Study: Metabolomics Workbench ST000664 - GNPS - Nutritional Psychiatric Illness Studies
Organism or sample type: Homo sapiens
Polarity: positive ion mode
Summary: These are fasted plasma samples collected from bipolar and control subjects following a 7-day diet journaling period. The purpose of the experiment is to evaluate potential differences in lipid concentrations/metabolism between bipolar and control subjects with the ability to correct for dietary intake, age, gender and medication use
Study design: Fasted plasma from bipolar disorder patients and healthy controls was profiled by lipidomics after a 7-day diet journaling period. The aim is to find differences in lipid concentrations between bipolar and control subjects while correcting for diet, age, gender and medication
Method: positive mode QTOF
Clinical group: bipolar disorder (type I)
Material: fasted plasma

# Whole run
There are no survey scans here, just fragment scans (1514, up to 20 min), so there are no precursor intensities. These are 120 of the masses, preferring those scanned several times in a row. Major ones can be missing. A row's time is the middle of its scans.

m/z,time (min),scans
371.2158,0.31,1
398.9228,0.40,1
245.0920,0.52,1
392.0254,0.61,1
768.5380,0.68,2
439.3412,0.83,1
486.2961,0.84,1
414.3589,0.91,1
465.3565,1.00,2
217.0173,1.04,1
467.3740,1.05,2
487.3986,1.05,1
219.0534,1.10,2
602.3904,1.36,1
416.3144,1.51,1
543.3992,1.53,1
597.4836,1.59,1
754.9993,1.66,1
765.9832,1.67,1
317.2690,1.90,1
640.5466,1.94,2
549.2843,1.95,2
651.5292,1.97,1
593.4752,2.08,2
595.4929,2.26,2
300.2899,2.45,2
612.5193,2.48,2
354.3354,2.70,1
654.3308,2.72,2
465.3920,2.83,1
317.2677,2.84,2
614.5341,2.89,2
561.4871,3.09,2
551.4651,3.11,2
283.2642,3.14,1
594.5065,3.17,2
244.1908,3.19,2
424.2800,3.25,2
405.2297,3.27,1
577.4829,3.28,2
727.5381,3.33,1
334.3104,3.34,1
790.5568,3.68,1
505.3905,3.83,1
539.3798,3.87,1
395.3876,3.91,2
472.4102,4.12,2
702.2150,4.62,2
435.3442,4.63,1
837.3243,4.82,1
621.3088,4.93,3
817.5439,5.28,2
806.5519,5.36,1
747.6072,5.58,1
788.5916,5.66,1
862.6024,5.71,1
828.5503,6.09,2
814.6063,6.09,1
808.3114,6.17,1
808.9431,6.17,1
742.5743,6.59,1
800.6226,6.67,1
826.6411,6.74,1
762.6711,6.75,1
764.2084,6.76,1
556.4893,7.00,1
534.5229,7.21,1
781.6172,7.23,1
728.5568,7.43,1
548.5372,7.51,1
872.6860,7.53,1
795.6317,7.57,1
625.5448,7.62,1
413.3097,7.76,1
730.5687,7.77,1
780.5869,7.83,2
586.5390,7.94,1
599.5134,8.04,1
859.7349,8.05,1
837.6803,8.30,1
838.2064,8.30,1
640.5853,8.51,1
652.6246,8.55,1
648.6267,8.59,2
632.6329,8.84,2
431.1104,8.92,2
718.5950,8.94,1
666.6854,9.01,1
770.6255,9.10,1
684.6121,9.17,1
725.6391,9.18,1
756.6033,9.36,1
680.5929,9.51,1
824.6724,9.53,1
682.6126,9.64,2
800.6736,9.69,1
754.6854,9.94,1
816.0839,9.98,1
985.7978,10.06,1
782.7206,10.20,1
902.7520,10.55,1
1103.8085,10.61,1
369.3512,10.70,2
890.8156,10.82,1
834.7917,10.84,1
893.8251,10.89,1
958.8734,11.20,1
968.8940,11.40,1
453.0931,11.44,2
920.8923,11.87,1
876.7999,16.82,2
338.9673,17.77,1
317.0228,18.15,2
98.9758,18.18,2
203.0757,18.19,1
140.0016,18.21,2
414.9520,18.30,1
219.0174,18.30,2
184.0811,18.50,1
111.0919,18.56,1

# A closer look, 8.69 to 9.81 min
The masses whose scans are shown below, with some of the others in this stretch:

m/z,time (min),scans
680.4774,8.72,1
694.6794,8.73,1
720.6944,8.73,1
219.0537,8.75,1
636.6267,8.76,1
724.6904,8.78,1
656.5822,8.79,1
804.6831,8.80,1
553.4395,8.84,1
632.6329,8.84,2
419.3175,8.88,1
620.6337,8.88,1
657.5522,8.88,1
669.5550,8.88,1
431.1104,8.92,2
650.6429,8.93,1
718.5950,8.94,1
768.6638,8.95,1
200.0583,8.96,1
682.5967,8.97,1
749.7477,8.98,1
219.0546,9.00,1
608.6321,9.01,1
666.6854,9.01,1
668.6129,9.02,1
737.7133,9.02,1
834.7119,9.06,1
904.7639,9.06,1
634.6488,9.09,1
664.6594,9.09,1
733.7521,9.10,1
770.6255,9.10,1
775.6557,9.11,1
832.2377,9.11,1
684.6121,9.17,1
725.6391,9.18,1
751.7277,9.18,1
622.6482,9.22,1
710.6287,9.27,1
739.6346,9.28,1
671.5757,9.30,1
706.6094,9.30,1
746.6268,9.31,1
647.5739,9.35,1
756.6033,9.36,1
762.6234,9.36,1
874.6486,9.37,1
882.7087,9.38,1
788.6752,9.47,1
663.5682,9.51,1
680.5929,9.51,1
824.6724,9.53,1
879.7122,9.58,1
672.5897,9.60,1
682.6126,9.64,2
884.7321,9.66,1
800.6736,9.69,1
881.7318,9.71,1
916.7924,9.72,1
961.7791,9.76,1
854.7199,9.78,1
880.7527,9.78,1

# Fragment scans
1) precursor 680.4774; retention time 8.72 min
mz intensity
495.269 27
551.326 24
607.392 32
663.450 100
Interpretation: Best ion formula, uncertain: C42H67NO4P+. The call may need more than this one scan.

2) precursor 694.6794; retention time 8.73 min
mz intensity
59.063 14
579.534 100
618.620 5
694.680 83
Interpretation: Reads as inorganic or metal-containing ion.

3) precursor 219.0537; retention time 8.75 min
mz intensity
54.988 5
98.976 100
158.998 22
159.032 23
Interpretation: Reads as metal adduct ion.

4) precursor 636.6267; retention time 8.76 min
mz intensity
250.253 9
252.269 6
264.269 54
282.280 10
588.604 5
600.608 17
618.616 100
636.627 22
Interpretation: The fragments point to ceramide: Cer 18:1;O2/23:0, C41H81NO3, [M+H]+.
Annotated peaks:
- 636.627: precursor
- 618.616: C41H80NO2+ (H2O lost)
- 600.608: C41H78NO+ (2 H2O lost)
- 282.280: C18H36NO+
- 264.269: C18H34N+
- 252.269: C17H34N+
- 250.253: C17H32N+

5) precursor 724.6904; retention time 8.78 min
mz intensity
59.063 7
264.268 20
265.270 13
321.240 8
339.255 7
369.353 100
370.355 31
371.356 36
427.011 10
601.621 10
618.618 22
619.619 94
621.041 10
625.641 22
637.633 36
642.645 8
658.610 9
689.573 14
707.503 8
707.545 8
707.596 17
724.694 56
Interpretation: The ion is C49H90NO2+. A better scan would help confirm this.
Annotated peaks:
- 724.694: precursor
- 637.633: C45H81O+ (C4H9NO lost)
- 619.619: C45H79+ (C4H11NO2 lost)
- 618.618: C41H80NO2+ (C8H10 lost)
- 371.356: C26H45N+•
- 369.353: C27H45+
- 264.268: C18H34N+

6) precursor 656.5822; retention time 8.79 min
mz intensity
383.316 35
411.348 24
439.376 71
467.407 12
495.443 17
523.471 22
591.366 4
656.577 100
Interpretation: [M+NH4]+ of TG 36:0, C39H74O6 (rule-based lipid annotation).
Annotated peaks:
- 656.577: precursor
- 523.471: C33H63O4+ (C6H15NO2 lost)
- 495.443: C31H59O4+ (C8H19NO2 lost)
- 411.348: C25H47O4+
- 383.316: C23H43O4+

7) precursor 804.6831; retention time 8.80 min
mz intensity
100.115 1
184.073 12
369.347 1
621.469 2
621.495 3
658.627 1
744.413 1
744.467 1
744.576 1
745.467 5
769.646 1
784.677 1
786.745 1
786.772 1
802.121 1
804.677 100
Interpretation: Lipid: PC O-38:0 (C46H94NO7P, [M+H]+). Only the total of carbons and double bonds is known.
Annotated peaks:
- 804.677: precursor
- 769.646: C46H90O6P+ (H2O + NH3 lost)
- 658.627: C40H85NO3P+ (C6H10O4 lost)
- 184.073: C5H15NO4P+

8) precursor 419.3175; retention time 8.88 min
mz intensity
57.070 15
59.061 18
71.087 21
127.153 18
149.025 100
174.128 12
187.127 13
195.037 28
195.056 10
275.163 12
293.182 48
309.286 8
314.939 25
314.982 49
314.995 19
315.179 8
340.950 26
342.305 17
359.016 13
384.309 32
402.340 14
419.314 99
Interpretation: Small ions: 174.128 C12H16N+, 59.061 C2H7N2+, 57.070 C4H9+. No confident formula. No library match.

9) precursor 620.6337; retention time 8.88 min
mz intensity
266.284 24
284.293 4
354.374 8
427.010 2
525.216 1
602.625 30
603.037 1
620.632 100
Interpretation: The ion is C41H82NO2+.
Annotated peaks:
- 620.632: precursor
- 602.625: C41H80NO+ (H2O lost)
- 354.374: C23H48NO+
- 266.284: C18H36N+

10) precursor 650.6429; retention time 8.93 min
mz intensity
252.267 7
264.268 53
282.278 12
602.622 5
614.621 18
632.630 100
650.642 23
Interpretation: Lipid: Cer 18:1;O2/24:0 (C42H83NO3, [M+H]+).
Annotated peaks:
- 650.642: precursor
- 614.621: C42H80NO+ (2 H2O lost)
- 602.622: C41H80NO+ (CH4O2 lost)
- 282.278: C18H36NO+
- 264.268: C18H34N+
- 252.267: C17H34N+

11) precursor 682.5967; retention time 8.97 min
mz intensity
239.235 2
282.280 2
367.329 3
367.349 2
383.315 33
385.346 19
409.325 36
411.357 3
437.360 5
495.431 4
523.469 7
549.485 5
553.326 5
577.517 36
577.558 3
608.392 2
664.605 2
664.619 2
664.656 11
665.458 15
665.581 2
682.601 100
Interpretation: Lipid: TG 38:1 (C41H76O6, [M+NH4]+).
Annotated peaks:
- 682.601: precursor
- 577.558: C38H73O3+ (C3H7NO3 lost)
- 577.517: C37H69O4+ (C4H11NO2 lost)
- 549.485: C35H65O4+ (C6H15NO2 lost)
- 383.315: C23H43O4+
- 282.280: C18H36NO+

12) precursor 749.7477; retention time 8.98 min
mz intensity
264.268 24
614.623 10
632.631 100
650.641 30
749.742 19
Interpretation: Lipid Cer 48:2;O2 (C48H93NO3, [M+NH4]+); chains and positions are not fixed.
Annotated peaks:
- 749.742: precursor
- 632.631: C42H82NO2+ (C6H15NO lost)
- 264.268: C18H34N+

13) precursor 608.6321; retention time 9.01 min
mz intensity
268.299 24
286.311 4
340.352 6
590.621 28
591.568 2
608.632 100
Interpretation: Ion C40H82NO2+, likely [M+H]+ of C40H81NO2; structure open.
Annotated peaks:
- 608.632: precursor
- 590.621: C40H80NO+ (H2O lost)
- 286.311: C18H40NO+
- 268.299: C18H38N+

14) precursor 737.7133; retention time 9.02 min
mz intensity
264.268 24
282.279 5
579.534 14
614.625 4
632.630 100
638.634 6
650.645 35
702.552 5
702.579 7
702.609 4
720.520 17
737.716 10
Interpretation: Ranked ion formulas (unconfirmed): C46H93N2O4+, score 0.12. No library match.

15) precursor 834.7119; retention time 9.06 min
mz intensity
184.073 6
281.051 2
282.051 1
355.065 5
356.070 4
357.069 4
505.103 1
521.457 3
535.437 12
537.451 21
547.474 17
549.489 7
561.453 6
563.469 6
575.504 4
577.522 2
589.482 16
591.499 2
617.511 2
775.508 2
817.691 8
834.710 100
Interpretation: Precursor loses NH3 to 817.691. No confident formula. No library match. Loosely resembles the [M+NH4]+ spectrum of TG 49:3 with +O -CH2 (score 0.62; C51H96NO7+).

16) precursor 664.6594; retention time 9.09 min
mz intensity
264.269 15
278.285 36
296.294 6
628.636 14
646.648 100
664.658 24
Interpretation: The ion is C43H86NO3+.
Annotated peaks:
- 664.658: precursor
- 646.648: C43H84NO2+ (H2O lost)
- 628.636: C43H82NO+ (2 H2O lost)
- 296.294: C19H38NO+
- 278.285: C19H36N+
- 264.269: C18H34N+

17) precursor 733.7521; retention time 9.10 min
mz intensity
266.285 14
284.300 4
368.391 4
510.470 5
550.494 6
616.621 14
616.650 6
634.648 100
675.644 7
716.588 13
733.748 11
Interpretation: Ranked ion formulas (unconfirmed): C48H97N2O2+, score 0.25. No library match.

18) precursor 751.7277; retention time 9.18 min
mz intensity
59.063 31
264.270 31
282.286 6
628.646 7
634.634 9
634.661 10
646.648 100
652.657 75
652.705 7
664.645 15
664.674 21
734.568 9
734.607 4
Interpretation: Ranked ion formulas (unconfirmed): C47H95N2O4+, score 0.14. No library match.

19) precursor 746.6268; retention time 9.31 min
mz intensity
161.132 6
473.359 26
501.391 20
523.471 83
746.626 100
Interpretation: Ion C46H84NO6+, likely [M+NH4]+ of C46H80O6; structure open.
Ranked candidates for C46H80O6 [M+NH4]+:
- 0.15 CCCCCCCCCCCCCCCC(=O)OCC(COC(=O)CCCCCCCCCCCCC)OC(=O)C(C)c1ccc(CC(C)C)cc1 (in silico)
- 0.04 CCCCCCCCCCCCCCCC(=O)OCC(COC(=O)C(C)c1ccc(CC(C)C)cc1)OC(=O)CCCCCCCCCCCCC (in silico)
- 0.81 none of these
Annotated peaks:
- 746.626: precursor
- 523.471: C33H63O4+
- 161.132: C12H17+

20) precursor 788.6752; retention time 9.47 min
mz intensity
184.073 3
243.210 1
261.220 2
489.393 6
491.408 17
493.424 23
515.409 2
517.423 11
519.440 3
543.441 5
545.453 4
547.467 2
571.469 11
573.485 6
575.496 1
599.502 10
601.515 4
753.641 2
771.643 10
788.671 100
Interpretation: The ion is best explained as C49H90NO6+.
Annotated peaks:
- 788.671: precursor
- 753.641: C49H85O5+ (H2O + NH3 lost)
- 599.502: C39H67O4+ (C10H23NO2 lost)
- 573.485: C37H65O4+
- 543.441: C35H59O4+
- 519.440: C33H59O4+
- 517.423: C33H57O4+
- 515.409: C33H55O4+
- 493.424: C31H57O4+
- 491.408: C31H55O4+
- 489.393: C31H53O4+
- 261.220: C18H29O+
- 243.210: C18H27+

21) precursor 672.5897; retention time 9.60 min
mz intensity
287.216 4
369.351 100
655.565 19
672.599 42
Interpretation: Best ion formula, uncertain: C43H78NO4+.
Ranked candidates for C43H74O4 [M+NH4]+:
- 0.14 CC(C)CCCC(C)C1CCC2C3CC=C4CC(OC(=O)CCCCCCCCCCCCCCC(=O)O)CCC4(C)C3CCC12C
- 0.04 CCC=CCC=CCC=CCC=CCC=CCCCCCC(=O)OC(CCCCCCCCCCCC)CCCCCCCC(=O)O
- 0.03 CCC=CCC=CCC=CCC=CCCCCCCCCC(=O)OC(C=CCCCCCCCCC)CCCCCCCCC(=O)O
- 0.03 CCC=CCC=CCC=CCC=CCCCCCCCCCCC(=O)OC(C=CCCCCCCCCC)CCCCCCC(=O)O
- 0.76 none of these
Annotated peaks:
- 672.599: precursor
- 655.565: C43H75O4+ (NH3 lost)
- 369.351: C27H45+

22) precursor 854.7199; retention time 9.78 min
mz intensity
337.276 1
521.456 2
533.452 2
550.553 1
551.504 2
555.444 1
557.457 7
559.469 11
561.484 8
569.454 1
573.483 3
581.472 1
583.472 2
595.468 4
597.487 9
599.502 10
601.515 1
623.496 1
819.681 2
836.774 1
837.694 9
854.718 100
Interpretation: triacylglycerol; TG 51:6; C54H92O6; [M+NH4]+. Only the total of carbons and double bonds is known.
Annotated peaks:
- 854.718: precursor
- 837.694: C54H93O6+ (NH3 lost)
- 599.502: C39H67O4+
- 597.487: C39H65O4+
- 583.472: C38H63O4+
- 569.454: C37H61O4+
- 557.457: C36H61O4+
- 555.444: C36H59O4+
- 551.504: C35H67O4+
- 521.456: C33H61O4+
- 337.276: C21H37O3+

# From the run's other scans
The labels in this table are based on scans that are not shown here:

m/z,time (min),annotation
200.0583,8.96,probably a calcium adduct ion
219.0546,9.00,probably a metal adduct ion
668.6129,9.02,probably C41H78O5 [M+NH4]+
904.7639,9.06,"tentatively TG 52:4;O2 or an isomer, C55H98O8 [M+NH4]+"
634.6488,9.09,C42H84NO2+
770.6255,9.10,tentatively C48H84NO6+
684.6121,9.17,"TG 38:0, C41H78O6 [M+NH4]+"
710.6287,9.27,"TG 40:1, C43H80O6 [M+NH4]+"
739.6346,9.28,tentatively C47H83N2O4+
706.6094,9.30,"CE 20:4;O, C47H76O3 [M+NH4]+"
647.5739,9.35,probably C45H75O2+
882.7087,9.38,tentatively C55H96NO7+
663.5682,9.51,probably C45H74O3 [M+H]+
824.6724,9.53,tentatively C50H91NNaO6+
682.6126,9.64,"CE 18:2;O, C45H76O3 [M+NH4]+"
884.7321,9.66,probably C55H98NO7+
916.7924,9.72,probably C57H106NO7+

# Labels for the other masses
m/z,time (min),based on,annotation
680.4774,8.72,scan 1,tentatively C42H67NO4P+
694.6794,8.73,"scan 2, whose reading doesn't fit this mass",unlabelled
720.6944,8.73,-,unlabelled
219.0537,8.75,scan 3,probably a metal adduct ion
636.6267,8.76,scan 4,"Cer 18:1;O2/23:0, C41H81NO3 [M+H]+"
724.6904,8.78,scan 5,probably C49H90NO2+
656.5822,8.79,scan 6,"TG 36:0, C39H74O6 [M+NH4]+"
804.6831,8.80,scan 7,"PC O-38:0, C46H94NO7P [M+H]+"
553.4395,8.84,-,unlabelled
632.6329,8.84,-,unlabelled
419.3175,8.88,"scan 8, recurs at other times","unlabelled (perhaps background, or a peak's tail)"
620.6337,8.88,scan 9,C41H82NO2+
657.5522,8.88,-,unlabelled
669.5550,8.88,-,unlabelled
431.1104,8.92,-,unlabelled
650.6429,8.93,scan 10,"Cer 18:1;O2/24:0, C42H83NO3 [M+H]+"
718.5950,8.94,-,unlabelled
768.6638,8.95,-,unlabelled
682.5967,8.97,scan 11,"TG 38:1, C41H76O6 [M+NH4]+"
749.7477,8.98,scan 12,"Cer 48:2;O2, C48H93NO3 [M+NH4]+"
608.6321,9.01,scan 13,probably C40H81NO2 [M+H]+
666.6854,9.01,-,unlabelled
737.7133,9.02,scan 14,unlabelled
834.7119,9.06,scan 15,unlabelled
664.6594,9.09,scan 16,C43H86NO3+
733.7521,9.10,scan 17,unlabelled
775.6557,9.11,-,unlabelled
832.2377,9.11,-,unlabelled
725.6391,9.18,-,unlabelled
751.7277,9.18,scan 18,unlabelled
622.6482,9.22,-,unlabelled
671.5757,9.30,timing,probably [M+H-H2O]+ of the molecule that gives 706.6094 (CE 20:4;O)
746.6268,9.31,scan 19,probably C46H80O6 [M+NH4]+
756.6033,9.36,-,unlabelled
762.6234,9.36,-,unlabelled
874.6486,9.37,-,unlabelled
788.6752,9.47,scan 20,C49H90NO6+
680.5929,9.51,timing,probably [M+NH4]+ of the molecule that gives 663.5682 (C45H74O3)
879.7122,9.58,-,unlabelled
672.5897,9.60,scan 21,tentatively C43H78NO4+
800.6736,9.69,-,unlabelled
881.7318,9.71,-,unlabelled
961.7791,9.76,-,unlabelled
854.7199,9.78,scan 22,"TG 51:6, C54H92O6 [M+NH4]+"
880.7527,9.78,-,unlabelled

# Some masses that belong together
- At 9.30 min, 2 masses probably come from one molecule, CE 20:4;O (C47H76O3): 706.6094 [M+NH4]+ and 671.5757 [M+H-H2O]+.
- At 9.51 min, 2 masses probably come from one molecule, C45H74O3: 663.5682 [M+H]+ and 680.5929 [M+NH4]+.